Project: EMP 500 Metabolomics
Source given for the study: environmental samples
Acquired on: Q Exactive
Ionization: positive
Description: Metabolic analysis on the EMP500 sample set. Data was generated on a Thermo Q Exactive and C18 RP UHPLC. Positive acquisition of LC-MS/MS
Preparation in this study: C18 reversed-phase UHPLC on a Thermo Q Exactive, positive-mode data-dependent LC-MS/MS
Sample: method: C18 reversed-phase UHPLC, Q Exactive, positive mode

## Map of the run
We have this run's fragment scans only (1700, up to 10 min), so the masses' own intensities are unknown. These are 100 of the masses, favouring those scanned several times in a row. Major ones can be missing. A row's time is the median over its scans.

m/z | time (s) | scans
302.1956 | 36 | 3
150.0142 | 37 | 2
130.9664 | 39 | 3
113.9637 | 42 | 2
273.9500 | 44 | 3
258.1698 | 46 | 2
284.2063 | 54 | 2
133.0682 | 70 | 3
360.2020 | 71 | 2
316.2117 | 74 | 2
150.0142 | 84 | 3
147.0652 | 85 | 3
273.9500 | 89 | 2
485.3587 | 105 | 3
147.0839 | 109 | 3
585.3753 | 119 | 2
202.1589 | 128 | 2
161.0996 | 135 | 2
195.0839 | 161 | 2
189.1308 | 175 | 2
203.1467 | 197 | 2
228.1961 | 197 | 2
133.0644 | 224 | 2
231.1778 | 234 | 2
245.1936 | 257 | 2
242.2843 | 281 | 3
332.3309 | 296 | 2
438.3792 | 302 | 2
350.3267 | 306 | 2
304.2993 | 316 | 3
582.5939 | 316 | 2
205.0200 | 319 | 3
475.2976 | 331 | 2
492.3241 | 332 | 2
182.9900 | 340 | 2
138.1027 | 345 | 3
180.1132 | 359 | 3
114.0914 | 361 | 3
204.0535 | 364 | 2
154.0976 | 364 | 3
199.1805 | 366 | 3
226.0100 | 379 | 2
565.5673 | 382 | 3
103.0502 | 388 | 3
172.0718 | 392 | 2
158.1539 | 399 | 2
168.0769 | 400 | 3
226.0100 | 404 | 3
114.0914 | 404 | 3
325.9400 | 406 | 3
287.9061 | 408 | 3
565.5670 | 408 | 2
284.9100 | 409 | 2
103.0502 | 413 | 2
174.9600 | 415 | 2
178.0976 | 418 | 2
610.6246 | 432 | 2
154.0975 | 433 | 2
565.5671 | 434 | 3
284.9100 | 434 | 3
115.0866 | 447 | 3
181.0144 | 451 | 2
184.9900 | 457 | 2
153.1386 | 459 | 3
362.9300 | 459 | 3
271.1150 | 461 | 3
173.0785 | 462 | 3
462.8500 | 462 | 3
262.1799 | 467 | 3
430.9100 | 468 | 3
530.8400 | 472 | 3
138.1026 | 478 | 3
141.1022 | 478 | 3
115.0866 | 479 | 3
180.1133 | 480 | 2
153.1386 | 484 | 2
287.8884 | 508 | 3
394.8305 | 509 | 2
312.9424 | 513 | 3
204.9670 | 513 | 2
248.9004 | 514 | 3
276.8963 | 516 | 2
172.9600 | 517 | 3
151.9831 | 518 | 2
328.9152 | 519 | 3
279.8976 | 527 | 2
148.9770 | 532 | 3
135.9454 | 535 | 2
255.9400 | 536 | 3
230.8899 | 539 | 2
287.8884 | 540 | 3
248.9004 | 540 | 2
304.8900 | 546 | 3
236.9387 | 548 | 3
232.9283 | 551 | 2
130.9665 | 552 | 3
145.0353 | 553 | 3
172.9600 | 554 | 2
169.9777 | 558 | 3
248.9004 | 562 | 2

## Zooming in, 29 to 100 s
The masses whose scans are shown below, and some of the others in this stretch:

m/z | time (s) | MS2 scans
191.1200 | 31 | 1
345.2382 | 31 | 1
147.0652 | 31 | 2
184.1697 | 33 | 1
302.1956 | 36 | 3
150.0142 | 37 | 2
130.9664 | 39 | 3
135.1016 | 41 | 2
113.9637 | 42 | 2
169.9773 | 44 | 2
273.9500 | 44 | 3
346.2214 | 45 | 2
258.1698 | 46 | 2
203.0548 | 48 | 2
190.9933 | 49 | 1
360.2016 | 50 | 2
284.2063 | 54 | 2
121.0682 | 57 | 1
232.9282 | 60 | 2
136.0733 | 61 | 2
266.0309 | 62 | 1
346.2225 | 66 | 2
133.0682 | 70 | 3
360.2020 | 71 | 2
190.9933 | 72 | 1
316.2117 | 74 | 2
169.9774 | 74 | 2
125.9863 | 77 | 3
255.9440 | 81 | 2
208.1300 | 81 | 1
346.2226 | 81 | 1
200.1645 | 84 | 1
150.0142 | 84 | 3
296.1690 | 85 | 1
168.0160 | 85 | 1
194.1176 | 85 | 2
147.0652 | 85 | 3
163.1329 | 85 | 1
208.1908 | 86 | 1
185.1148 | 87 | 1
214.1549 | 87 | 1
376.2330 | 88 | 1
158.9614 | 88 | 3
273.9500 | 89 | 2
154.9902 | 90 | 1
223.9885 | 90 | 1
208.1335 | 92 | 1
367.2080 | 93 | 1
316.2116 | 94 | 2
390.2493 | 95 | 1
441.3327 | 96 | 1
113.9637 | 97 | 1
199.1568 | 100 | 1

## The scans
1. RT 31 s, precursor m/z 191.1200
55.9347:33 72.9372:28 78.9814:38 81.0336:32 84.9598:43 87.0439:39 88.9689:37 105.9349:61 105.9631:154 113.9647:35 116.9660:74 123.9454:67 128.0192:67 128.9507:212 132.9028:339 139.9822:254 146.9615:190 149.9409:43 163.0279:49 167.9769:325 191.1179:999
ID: No formula scored well. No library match.

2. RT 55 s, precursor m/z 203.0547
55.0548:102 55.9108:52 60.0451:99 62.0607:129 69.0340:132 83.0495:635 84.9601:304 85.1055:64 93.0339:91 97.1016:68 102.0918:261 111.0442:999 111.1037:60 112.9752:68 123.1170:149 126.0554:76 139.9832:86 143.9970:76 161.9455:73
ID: Assigned product ions: 111.0442 C6H7O2+, 83.0495 C5H7O+. Tentative composition C8H11O6+. Confidence 0.87.

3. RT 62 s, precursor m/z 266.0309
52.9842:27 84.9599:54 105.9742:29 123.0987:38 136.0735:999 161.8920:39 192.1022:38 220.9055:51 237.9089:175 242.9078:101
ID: Candidate ion formulas, none certain: C6H13NNaO7S+ 0.09. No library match.

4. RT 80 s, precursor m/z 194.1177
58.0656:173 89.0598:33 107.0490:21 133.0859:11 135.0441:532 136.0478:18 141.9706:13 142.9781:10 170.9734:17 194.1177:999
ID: Precursor loses C3H9N to 135.0441. Peaks explained: 135.0441 C8H7O2+, 58.0656 C3H8N+. Likely formula C11H16NO2 ([M]+, ion C11H16NO2+). Confidence 0.88.
Candidates for C11H16NO2 [M]+, with the chance of each:
- (4-carboxyphenyl)methyl-trimethylazanium, C[N+](C)(C)Cc1ccc(C(=O)O)cc1, p=0.57
- (3-carboxyphenyl)methyl-trimethylazanium, C[N+](C)(C)Cc1cccc(C(=O)O)c1, p=0.06
- other, p=0.37

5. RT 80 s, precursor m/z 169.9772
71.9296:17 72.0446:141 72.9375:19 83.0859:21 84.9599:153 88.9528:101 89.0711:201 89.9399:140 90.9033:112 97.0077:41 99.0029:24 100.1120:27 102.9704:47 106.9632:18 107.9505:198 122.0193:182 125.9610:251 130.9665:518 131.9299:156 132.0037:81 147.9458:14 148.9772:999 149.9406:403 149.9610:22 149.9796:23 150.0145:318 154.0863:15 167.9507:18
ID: Reads as inorganic or metal-containing ion. Confidence 0.80.

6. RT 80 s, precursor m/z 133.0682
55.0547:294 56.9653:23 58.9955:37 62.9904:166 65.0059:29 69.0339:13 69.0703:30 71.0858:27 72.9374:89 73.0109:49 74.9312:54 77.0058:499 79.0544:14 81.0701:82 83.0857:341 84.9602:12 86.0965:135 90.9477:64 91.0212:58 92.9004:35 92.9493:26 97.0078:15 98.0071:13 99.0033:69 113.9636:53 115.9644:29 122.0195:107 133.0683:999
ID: Precursor loses C3H6 to 91.0212, C4H8 to 77.0058. Fragments with one fitting formula: 83.0857 C6H11+, 71.0858 C5H11+, 69.0703 C5H9+, 55.0547 C4H7+. No formula scored well. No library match.

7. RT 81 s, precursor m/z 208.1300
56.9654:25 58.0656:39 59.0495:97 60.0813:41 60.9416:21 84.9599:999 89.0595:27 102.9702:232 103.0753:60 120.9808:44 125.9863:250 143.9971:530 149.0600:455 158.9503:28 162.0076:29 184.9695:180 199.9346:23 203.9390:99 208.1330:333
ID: Fragments with one fitting formula: 103.0753 C5H11O2+, 59.0495 C3H7O+. No formula scored well. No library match.

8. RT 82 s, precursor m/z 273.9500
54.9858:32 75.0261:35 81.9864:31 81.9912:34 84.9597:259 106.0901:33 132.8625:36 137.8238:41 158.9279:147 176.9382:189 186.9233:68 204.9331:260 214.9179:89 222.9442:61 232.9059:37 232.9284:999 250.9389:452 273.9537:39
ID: Reads as inorganic or metal-containing ion. Confidence 0.80.

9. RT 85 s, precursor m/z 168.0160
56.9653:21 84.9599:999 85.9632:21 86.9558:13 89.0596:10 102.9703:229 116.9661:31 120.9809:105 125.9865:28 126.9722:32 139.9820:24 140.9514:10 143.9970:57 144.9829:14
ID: Reads as inorganic or metal-containing ion. Confidence 0.80.

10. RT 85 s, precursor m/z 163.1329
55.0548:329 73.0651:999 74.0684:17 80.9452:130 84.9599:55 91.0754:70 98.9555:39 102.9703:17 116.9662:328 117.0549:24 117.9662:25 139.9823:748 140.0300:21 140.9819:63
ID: Assigned ions: 91.0754 C4H11O2+, 73.0651 C4H9O+, 55.0548 C4H7+. [M+H]+ of C8H18O3; best candidate, uncertain: Diethylene glycol diethyl ether, CCOCCOCCOCC. Confidence 0.70. Class: Organooxygen compounds.
Candidates for C8H18O3 [M+H]+, with the chance of each:
- Diethylene glycol diethyl ether, CCOCCOCCOCC, p=0.70
- other, p=0.30

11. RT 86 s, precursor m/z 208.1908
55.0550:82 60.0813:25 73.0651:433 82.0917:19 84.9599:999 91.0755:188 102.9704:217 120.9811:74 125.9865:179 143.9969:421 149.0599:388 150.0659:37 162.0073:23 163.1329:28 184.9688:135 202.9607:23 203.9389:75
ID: Tentative composition C10H26NO3+. This spectrum alone may not be enough to confirm it. Some main peaks are unassigned, so the spectrum may be mixed.

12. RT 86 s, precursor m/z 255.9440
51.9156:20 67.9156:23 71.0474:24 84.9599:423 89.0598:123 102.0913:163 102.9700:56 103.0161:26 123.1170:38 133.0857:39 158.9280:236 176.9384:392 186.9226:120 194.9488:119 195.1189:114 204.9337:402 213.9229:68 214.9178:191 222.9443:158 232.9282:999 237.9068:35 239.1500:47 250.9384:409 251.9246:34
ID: Reads as inorganic or metal-containing ion. Confidence 0.80.

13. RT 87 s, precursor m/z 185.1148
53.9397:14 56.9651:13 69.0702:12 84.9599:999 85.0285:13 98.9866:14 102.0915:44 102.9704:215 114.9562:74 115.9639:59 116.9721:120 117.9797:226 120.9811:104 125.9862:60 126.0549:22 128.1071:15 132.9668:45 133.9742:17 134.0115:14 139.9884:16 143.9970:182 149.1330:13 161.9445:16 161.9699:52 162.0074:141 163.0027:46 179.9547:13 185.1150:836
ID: Elutes with scan 10, and the two masses fit one molecule, C8H18O3, as [M+H]+ there and [M+Na]+ here. The ion is then C8H18NaO3+.

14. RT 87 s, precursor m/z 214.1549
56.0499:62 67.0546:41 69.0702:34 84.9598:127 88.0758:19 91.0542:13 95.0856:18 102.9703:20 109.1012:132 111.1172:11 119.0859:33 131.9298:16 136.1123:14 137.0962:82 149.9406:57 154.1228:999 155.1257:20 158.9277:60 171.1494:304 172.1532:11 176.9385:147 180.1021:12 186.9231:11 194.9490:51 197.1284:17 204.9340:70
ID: Precursor loses HNCO to 171.1494. Assigned product ions: 171.1494 C9H19N2O+, 154.1228 C9H16NO+, 137.0962 C9H13O+, 109.1012 C8H13+, 67.0546 C5H7+, 56.0499 C3H6N+. Tentative composition C10H20N3O2+. Confidence 0.82.
Candidates for C10H19N3O2 [M+H]+, with the chance of each:
- 2-[1-(aminomethyl)cyclohexyl]-N-carbamoylacetamide, NCC1(CC(=O)NC(N)=O)CCCCC1, p=0.12
- 6-[(4S,5R)-5-methyl-2-oxoimidazolidin-4-yl]hexanamide, CC1NC(=O)NC1CCCCCC(N)=O, p=0.07
- other, p=0.81

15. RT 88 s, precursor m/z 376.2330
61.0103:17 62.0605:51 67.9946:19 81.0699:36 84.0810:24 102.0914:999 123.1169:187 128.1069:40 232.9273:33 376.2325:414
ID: Peaks explained: 123.1169 C9H15+, 102.0914 C5H12NO+. Tentative composition C18H34NO7+. Confidence 0.58.

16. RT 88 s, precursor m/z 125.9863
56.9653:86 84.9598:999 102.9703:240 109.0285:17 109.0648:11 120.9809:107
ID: Likely calcium adduct ion: CaC3H4NO2+. Confidence 0.65.

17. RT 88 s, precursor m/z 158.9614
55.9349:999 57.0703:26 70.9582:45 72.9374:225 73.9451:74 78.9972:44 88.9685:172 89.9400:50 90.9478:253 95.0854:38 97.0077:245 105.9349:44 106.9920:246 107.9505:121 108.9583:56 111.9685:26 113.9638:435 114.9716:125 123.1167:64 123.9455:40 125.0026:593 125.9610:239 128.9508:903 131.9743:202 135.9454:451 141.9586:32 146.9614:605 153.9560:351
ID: Reads as salt cluster ion. Confidence 0.80.

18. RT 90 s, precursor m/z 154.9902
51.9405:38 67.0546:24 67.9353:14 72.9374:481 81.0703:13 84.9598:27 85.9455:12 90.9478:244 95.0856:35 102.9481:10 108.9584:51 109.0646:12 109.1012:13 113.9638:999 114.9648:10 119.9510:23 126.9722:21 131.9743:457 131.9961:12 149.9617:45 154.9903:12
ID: Reads as inorganic or metal-containing ion. Confidence 0.80.

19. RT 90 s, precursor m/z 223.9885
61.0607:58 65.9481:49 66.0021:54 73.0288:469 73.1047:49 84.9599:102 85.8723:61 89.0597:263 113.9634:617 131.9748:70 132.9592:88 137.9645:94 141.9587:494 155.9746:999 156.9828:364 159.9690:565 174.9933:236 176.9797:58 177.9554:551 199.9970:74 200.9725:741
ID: Reads as inorganic or metal-containing ion. Confidence 0.80.

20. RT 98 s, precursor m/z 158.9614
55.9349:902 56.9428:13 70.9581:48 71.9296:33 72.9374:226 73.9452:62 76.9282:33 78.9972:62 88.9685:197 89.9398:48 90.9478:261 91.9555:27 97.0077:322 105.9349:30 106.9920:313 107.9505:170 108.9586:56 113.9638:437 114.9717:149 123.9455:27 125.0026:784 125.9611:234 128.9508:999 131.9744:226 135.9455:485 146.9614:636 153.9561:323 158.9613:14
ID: Reads as salt cluster ion. Confidence 0.80.

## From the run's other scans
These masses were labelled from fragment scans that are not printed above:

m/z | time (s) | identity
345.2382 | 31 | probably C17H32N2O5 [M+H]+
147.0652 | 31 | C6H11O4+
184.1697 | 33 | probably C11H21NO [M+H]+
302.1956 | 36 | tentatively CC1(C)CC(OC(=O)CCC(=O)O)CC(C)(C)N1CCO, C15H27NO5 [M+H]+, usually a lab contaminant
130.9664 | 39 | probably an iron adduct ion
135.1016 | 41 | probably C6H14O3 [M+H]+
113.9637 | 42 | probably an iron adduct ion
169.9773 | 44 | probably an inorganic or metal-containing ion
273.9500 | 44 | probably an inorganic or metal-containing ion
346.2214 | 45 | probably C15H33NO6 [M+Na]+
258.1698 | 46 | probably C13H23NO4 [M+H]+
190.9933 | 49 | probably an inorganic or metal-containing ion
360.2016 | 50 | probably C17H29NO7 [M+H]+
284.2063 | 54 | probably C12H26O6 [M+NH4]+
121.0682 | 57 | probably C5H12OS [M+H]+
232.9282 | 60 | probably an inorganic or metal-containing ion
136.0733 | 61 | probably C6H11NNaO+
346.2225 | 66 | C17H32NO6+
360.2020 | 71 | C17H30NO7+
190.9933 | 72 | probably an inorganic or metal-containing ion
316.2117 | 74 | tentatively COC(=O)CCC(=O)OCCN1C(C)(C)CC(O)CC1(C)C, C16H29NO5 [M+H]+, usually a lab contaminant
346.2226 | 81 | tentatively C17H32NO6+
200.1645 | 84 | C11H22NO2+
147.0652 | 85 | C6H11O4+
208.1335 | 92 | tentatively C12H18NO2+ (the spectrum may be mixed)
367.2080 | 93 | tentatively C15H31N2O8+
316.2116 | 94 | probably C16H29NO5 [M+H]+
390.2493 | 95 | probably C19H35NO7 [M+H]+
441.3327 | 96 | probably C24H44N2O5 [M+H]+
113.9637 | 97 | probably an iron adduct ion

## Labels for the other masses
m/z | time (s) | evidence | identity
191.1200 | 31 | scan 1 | unknown
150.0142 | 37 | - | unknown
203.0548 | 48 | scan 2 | tentatively C8H11O6+
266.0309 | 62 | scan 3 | unknown
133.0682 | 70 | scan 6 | unknown
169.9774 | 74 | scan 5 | probably an inorganic or metal-containing ion
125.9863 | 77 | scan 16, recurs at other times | probably a calcium adduct ion (perhaps background, or a peak's tail)
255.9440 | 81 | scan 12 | probably an inorganic or metal-containing ion
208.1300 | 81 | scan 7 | unknown
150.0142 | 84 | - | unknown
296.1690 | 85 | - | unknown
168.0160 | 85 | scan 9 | probably an inorganic or metal-containing ion
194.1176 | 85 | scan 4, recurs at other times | probably C11H16NO2 [M]+ (perhaps background, or a peak's tail)
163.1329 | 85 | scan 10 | tentatively Diethylene glycol diethyl ether, C8H18O3 [M+H]+, usually a lab contaminant
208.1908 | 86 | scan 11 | tentatively C10H26NO3+ (the spectrum may be mixed)
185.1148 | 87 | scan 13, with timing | probably [M+Na]+ of the molecule that gives 163.1329 (tentatively Diethylene glycol diethyl ether), usually a lab contaminant
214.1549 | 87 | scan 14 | tentatively C10H20N3O2+
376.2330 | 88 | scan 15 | tentatively C18H34NO7+
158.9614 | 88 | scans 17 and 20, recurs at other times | probably a salt cluster ion (perhaps background, or a peak's tail)
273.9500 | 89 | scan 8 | probably an inorganic or metal-containing ion
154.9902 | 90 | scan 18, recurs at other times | probably an inorganic or metal-containing ion (perhaps background, or a peak's tail)
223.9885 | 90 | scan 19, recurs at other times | probably an inorganic or metal-containing ion (perhaps background, or a peak's tail)
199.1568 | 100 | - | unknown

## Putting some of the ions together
- At 85 s, 2 masses probably come from one molecule, tentatively Diethylene glycol diethyl ether (C8H18O3), usually a lab contaminant: 163.1329 [M+H]+ and 185.1148 [M+Na]+.